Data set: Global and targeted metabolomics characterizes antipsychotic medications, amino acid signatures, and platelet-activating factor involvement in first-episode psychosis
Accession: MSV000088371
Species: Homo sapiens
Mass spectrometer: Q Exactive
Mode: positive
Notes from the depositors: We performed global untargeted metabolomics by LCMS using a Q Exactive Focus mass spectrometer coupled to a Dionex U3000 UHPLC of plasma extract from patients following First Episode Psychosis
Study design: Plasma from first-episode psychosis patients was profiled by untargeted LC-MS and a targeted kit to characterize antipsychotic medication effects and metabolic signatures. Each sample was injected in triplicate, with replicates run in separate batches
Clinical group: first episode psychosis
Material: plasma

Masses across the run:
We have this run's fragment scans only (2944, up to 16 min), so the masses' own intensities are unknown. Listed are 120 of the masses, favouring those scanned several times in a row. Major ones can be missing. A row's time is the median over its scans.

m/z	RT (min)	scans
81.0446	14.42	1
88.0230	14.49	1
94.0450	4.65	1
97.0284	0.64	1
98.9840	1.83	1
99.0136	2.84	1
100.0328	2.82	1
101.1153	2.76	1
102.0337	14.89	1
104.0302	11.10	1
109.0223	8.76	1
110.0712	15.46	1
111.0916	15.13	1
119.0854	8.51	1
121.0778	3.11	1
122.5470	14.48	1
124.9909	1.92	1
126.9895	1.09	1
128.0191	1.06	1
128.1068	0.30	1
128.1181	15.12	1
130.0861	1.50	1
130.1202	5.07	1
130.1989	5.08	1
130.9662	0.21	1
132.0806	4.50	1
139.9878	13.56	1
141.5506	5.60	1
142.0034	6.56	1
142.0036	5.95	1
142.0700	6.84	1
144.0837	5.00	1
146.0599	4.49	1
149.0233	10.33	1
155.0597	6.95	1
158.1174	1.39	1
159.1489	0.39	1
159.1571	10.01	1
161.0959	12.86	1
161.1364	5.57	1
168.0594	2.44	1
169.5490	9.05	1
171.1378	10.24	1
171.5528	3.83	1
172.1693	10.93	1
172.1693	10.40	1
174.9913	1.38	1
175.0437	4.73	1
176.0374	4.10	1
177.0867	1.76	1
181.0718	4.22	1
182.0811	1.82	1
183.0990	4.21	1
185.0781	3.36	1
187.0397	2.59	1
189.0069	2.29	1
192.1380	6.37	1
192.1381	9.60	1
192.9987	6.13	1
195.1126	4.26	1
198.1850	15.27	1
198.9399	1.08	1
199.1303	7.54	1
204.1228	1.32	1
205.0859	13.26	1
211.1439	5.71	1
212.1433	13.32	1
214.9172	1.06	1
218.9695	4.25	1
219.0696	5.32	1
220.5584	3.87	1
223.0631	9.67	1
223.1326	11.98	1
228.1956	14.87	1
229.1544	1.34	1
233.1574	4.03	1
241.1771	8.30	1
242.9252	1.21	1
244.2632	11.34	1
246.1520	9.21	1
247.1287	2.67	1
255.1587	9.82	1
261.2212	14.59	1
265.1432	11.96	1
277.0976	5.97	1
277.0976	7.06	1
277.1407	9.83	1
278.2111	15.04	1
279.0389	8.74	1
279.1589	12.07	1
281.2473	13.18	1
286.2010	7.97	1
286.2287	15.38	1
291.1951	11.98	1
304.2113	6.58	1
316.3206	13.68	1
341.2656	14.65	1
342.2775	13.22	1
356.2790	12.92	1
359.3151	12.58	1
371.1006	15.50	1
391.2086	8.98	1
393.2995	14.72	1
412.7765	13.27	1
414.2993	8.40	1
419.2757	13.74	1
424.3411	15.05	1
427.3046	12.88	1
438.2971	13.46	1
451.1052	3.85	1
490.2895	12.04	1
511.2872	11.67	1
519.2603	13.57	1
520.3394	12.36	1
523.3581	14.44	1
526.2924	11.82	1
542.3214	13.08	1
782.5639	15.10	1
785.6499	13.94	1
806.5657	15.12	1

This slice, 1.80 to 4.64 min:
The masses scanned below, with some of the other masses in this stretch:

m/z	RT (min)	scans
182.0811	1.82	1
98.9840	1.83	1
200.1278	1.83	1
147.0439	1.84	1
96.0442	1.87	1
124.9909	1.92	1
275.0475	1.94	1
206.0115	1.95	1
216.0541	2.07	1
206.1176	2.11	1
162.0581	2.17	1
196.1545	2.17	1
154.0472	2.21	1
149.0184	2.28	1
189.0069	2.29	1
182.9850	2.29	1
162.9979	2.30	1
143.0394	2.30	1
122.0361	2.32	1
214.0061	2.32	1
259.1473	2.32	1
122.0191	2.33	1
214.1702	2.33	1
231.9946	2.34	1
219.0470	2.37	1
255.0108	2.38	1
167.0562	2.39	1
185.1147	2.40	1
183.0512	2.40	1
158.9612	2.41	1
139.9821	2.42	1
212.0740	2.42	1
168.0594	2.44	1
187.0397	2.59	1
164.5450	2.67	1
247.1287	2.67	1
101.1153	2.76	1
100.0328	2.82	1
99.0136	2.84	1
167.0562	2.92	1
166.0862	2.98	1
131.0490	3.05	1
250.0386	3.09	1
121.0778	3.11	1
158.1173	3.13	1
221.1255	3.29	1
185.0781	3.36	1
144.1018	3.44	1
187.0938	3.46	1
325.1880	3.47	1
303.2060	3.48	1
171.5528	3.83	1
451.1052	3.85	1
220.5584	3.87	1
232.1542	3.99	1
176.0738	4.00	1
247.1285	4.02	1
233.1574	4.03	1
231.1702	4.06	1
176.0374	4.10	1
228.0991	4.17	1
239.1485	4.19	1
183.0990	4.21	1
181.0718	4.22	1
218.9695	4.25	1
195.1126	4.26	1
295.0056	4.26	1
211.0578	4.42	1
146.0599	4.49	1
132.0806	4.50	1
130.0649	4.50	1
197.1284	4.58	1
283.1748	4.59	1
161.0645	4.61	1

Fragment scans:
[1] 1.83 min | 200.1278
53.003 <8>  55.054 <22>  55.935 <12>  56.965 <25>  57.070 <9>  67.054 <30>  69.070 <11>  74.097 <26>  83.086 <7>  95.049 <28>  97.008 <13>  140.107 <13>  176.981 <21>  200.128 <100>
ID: Ion formula C10H18NO3+; adduct and structure open. (p = 1.00).
Peak formulas, by exact mass:
- m/z 200.128 C10H18NO3+ (precursor)
- m/z 140.107 C8H14NO+ (C2H4O2 lost)
- m/z 95.049 C6H7O+
- m/z 83.086 C6H11+
- m/z 74.097 C4H12N+
- m/z 69.070 C5H9+
- m/z 67.054 C5H7+
- m/z 57.070 C4H9+
- m/z 55.054 C4H7+
- m/z 53.003 C3HO+

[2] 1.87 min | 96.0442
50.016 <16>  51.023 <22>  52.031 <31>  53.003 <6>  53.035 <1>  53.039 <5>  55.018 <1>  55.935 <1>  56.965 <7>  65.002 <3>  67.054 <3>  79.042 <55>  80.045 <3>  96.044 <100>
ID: [M]+ of C5H6NO; best candidate, uncertain: 1-hydroxypyridin-1-ium, O[n+]1ccccc1. (p = 0.58).
Peak formulas, by exact mass:
- m/z 96.044 C5H6NO+ (precursor)
- m/z 79.042 C5H5N+•
- m/z 65.002 C4HO+ (CH5N lost)
- m/z 53.039 C4H5+ (HNCO lost)
- m/z 53.003 C3HO+ (C2H5N lost)
- m/z 51.023 C4H3+ (CH3NO lost)
- m/z 50.016 C4H2+•
Chance of each structure:
- 0.58 1-hydroxypyridin-1-ium, O[n+]1ccccc1 as [M]+
- 0.07 N-cyclopenta-2,4-dien-1-ylidenehydroxylamine, ON=C1C=CC=C1 as [M+H]+
- 0.35 something else

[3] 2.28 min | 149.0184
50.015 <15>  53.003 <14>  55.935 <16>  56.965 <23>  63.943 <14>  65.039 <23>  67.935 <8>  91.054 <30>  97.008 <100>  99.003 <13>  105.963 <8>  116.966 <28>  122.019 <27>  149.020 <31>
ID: Reads as inorganic or metal-containing ion. A better scan would help confirm this. (p = 0.78)

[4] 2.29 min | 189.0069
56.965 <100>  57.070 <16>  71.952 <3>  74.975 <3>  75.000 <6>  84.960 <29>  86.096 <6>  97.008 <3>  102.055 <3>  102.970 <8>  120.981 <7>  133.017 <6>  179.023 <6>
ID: Likely calcium adduct ion: CaC5H9O5+. (p = 0.65)

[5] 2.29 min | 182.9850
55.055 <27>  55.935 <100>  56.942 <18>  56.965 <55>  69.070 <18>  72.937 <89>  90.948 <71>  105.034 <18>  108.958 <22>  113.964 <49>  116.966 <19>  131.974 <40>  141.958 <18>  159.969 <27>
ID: Reads as inorganic or metal-containing ion. (p = 0.80)

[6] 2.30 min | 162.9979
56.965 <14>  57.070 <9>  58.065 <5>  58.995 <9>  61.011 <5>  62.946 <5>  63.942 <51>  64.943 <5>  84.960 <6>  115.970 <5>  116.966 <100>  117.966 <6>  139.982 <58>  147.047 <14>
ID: Reads as inorganic or metal-containing ion. (p = 0.80)

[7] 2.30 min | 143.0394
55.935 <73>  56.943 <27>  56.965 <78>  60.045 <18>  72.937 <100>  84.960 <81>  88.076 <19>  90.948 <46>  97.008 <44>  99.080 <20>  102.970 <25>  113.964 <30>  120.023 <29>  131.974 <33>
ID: No formula scored well. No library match.

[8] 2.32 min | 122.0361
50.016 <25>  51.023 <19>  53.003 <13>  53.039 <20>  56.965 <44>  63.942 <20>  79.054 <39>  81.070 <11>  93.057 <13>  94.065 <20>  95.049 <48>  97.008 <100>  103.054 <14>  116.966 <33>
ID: By mass alone: 53.039 C4H5+, 51.023 C4H3+. No formula scored well. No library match.

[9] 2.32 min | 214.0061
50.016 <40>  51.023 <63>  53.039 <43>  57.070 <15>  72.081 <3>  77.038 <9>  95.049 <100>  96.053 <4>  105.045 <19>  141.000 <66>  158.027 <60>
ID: No formula scored well. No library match.

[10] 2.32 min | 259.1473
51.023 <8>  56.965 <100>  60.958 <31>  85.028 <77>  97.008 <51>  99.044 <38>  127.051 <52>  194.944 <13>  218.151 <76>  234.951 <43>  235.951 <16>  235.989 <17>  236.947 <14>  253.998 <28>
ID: By mass alone: 127.051 C5H7N2O2+, 99.044 C5H7O2+, 85.028 C4H5O2+, 51.023 C4H3+. No formula scored well. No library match.

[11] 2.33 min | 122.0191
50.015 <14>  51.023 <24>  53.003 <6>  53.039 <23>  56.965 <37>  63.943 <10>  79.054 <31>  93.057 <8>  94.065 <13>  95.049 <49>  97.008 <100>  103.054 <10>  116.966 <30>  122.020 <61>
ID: By mass alone: 51.023 C4H3+. No formula scored well. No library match.

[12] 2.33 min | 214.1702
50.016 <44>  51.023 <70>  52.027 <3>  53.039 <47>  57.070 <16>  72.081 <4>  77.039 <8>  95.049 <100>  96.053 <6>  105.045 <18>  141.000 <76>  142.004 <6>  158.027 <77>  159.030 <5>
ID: No formula scored well. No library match.

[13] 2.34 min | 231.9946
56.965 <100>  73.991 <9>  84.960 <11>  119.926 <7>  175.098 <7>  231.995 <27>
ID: Reads as inorganic or metal-containing ion. (p = 0.80)

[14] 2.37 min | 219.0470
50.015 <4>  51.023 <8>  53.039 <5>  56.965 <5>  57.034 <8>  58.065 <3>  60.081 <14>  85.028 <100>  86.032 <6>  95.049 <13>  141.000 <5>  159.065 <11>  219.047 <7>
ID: Likely Diphenylsulfone, O=S(=O)(c1ccccc1)c1ccccc1 (C12H10O2S, [M+H]+). (p = 0.86). Class: Benzene and substituted derivatives. A better scan would help confirm this.
Peak formulas, by exact mass:
- m/z 219.047 C12H11O2S+ (precursor)
- m/z 141.000 C6H5O2S+ (piece *S(=O)(=O)c1ccccc1)
- m/z 95.049 C6H7O+
- m/z 85.028 C4H5O2+
- m/z 57.034 C3H5O+
- m/z 53.039 C4H5+
- m/z 51.023 C4H3+
Chance of each structure for C12H10O2S [M+H]+:
- 0.86 Diphenylsulfone, O=S(=O)(c1ccccc1)c1ccccc1
- 0.14 something else

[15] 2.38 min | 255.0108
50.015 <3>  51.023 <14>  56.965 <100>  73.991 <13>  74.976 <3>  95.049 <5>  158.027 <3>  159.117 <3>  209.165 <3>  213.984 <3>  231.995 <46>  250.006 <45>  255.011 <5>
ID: By mass alone: 51.023 C4H3+. No formula scored well. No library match.

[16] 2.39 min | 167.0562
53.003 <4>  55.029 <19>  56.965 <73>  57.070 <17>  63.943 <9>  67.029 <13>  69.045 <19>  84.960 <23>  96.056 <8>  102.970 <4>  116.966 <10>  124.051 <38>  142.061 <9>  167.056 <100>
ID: Ion C6H7N4O2+, likely [M+H]+ of C6H6N4O2; structure open.

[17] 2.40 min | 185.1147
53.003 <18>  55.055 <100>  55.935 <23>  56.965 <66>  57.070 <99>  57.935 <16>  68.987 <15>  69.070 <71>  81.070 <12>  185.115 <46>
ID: By mass alone: 57.070 C4H9+. Candidate ion formulas, none certain: C8H18NaO3+, score 0.11. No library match.

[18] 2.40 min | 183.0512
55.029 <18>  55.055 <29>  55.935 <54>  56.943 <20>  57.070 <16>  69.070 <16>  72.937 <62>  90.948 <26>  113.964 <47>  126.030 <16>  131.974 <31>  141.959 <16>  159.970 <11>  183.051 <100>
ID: Tentative composition C6H7N4O3+. Much of the strong signal is not assigned to this ion.

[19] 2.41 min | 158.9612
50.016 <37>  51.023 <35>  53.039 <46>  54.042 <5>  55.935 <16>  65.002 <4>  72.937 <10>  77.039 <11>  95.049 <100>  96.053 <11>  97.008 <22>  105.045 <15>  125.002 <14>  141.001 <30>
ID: Likely iron adduct ion: FeC3H5NO3+. A better scan would help confirm this. (p = 0.95)

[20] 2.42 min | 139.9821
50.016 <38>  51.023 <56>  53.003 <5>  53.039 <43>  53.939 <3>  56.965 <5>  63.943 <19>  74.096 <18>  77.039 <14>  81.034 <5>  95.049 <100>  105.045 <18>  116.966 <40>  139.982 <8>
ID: No formula scored well. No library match.

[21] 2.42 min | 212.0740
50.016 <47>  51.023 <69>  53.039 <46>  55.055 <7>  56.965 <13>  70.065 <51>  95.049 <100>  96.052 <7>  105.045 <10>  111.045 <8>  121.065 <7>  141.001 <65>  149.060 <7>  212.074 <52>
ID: Tentative composition C10H14NO2S+. (p = 0.54).
Peak formulas, by exact mass:
- m/z 212.074 C10H14NO2S+ (precursor)
- m/z 149.060 C9H9O2+ (CH5NS lost)
- m/z 141.001 C6H5O2S+ (C4H9N lost)
- m/z 121.065 C8H9O+ (C2H5NOS lost)
- m/z 111.045 C6H7O2+
- m/z 95.049 C6H7O+
- m/z 70.065 C4H8N+
- m/z 55.055 C4H7+
- m/z 53.039 C4H5+
- m/z 51.023 C4H3+
- m/z 50.016 C4H2+•
Chance of each structure for C10H13NO2S [M+H]+:
- 0.44 1-(benzenesulfonyl)pyrrolidine, O=S(=O)(c1ccccc1)N1CCCC1
- 0.56 something else

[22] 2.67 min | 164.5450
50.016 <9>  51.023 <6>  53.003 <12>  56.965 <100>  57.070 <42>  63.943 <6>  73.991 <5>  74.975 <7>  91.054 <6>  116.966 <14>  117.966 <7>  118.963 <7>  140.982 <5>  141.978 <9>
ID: No formula scored well. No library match.

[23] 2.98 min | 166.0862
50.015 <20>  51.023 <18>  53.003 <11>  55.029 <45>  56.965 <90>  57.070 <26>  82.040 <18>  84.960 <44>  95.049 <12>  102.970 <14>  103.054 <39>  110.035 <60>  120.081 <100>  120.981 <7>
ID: Likely Phenylalanine, NC(Cc1ccccc1)C(=O)O (C9H11NO2, [M+H]+).

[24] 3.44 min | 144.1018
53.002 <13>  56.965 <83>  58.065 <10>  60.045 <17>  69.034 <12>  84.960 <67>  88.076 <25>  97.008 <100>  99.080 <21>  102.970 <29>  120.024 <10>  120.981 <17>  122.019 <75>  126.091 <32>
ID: Tentative composition C7H14NO2+. The call may need more than this one scan. Much of the strong signal is not assigned to this ion.

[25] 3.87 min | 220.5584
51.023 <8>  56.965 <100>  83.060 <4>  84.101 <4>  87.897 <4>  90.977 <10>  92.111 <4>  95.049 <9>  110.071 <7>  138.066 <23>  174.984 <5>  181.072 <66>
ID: No formula scored well. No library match.

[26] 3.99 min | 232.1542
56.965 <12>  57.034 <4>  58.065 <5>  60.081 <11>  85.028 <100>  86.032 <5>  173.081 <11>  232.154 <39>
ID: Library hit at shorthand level: CAR 4:0 | C11H21NO4 | [M+H]+. The spectrum gives chain length, not branching or attachment site.
Peak formulas, by exact mass:
- m/z 232.154 C11H22NO4+ (precursor)
- m/z 173.081 C8H13O4+ (C3H9N lost)
- m/z 85.028 C4H5O2+
- m/z 60.081 C3H10N+

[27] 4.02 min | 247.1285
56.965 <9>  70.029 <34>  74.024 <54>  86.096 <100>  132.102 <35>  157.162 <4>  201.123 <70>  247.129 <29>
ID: Ion C10H19N2O5+, likely [M+H]+ of C10H18N2O5; structure open. (p = 0.98).
Peak formulas, by exact mass:
- m/z 247.129 C10H19N2O5+ (precursor)
- m/z 201.123 C9H17N2O3+ (CH2O2 lost)
- m/z 132.102 C6H14NO2+
- m/z 86.096 C5H12N+
- m/z 74.024 C2H4NO2+
- m/z 70.029 C3H4NO+
Chance of each structure for C10H18N2O5 [M+H]+:
- 0.43 beta-Aspartylleucine, CC(C)CC(NC(=O)CC(N)C(=O)O)C(=O)O
- 0.03 Asp-Ile, CCC(C)C(NC(=O)C(N)CC(=O)O)C(=O)O
- 0.54 something else

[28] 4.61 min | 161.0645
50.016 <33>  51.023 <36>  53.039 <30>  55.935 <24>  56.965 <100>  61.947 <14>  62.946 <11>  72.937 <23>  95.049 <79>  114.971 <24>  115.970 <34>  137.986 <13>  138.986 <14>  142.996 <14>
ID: By mass alone: 53.039 C4H5+. No formula scored well. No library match.

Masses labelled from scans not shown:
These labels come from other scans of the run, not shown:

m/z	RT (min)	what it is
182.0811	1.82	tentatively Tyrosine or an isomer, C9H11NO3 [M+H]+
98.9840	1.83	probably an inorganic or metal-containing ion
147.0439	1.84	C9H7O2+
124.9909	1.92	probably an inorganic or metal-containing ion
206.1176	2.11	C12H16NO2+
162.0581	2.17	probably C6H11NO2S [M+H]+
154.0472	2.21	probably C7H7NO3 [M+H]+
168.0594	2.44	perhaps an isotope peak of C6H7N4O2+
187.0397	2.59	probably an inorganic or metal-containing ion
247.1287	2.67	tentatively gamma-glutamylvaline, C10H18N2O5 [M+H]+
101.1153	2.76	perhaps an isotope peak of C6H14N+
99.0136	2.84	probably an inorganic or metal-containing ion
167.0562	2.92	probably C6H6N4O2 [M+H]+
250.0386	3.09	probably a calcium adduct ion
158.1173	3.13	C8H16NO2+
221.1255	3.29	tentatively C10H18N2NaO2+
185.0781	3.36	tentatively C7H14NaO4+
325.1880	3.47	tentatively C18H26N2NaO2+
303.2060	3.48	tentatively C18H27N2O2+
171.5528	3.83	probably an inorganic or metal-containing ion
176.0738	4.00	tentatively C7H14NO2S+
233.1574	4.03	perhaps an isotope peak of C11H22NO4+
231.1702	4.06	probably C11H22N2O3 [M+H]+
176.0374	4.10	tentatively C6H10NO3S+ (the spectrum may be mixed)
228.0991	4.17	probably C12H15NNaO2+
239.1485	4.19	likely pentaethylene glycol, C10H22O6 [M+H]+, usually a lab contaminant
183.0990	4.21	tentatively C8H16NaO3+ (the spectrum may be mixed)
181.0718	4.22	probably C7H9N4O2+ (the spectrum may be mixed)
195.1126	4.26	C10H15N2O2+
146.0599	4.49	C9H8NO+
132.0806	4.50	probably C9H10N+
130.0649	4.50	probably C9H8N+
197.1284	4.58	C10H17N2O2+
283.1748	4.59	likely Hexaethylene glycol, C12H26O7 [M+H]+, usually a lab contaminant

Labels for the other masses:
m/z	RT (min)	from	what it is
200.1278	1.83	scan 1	C10H18NO3+
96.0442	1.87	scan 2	tentatively 1-hydroxypyridin-1-ium, C5H6NO [M]+
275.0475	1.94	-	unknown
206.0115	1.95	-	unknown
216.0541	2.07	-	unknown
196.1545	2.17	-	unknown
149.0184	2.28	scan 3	probably an inorganic or metal-containing ion
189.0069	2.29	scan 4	probably a calcium adduct ion
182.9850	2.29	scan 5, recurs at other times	probably an inorganic or metal-containing ion (perhaps background, or a peak's tail)
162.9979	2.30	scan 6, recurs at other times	probably an inorganic or metal-containing ion (perhaps background, or a peak's tail)
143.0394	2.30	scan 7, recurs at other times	unknown (perhaps background, or a peak's tail)
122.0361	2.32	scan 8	unknown
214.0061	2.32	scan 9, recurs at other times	unknown (perhaps background, or a peak's tail)
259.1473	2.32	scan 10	unknown
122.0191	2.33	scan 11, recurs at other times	unknown (perhaps background, or a peak's tail)
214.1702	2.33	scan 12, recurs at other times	unknown (perhaps background, or a peak's tail)
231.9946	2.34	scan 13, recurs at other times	probably an inorganic or metal-containing ion (perhaps background, or a peak's tail)
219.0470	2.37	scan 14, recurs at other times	likely Diphenylsulfone, C12H10O2S [M+H]+, usually a lab contaminant (perhaps background, or a peak's tail)
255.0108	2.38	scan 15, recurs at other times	unknown (perhaps background, or a peak's tail)
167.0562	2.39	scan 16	probably C6H6N4O2 [M+H]+
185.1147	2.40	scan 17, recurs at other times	unknown (perhaps background, or a peak's tail)
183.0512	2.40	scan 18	tentatively C6H7N4O3+ (the spectrum may be mixed)
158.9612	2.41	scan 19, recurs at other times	probably an iron adduct ion (perhaps background, or a peak's tail)
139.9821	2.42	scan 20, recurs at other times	unknown (perhaps background, or a peak's tail)
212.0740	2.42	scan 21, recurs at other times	tentatively C10H14NO2S+ (perhaps background, or a peak's tail)
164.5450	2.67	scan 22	unknown
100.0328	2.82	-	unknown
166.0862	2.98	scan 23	likely Phenylalanine, C9H11NO2 [M+H]+
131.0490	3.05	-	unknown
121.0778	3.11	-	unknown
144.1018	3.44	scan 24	tentatively C7H14NO2+ (the spectrum may be mixed)
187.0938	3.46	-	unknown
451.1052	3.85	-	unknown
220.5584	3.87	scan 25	unknown
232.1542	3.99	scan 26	putatively CAR 4:0, C11H21NO4 [M+H]+
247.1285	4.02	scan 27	probably C10H18N2O5 [M+H]+
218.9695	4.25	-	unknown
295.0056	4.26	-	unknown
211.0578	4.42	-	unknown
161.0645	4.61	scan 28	unknown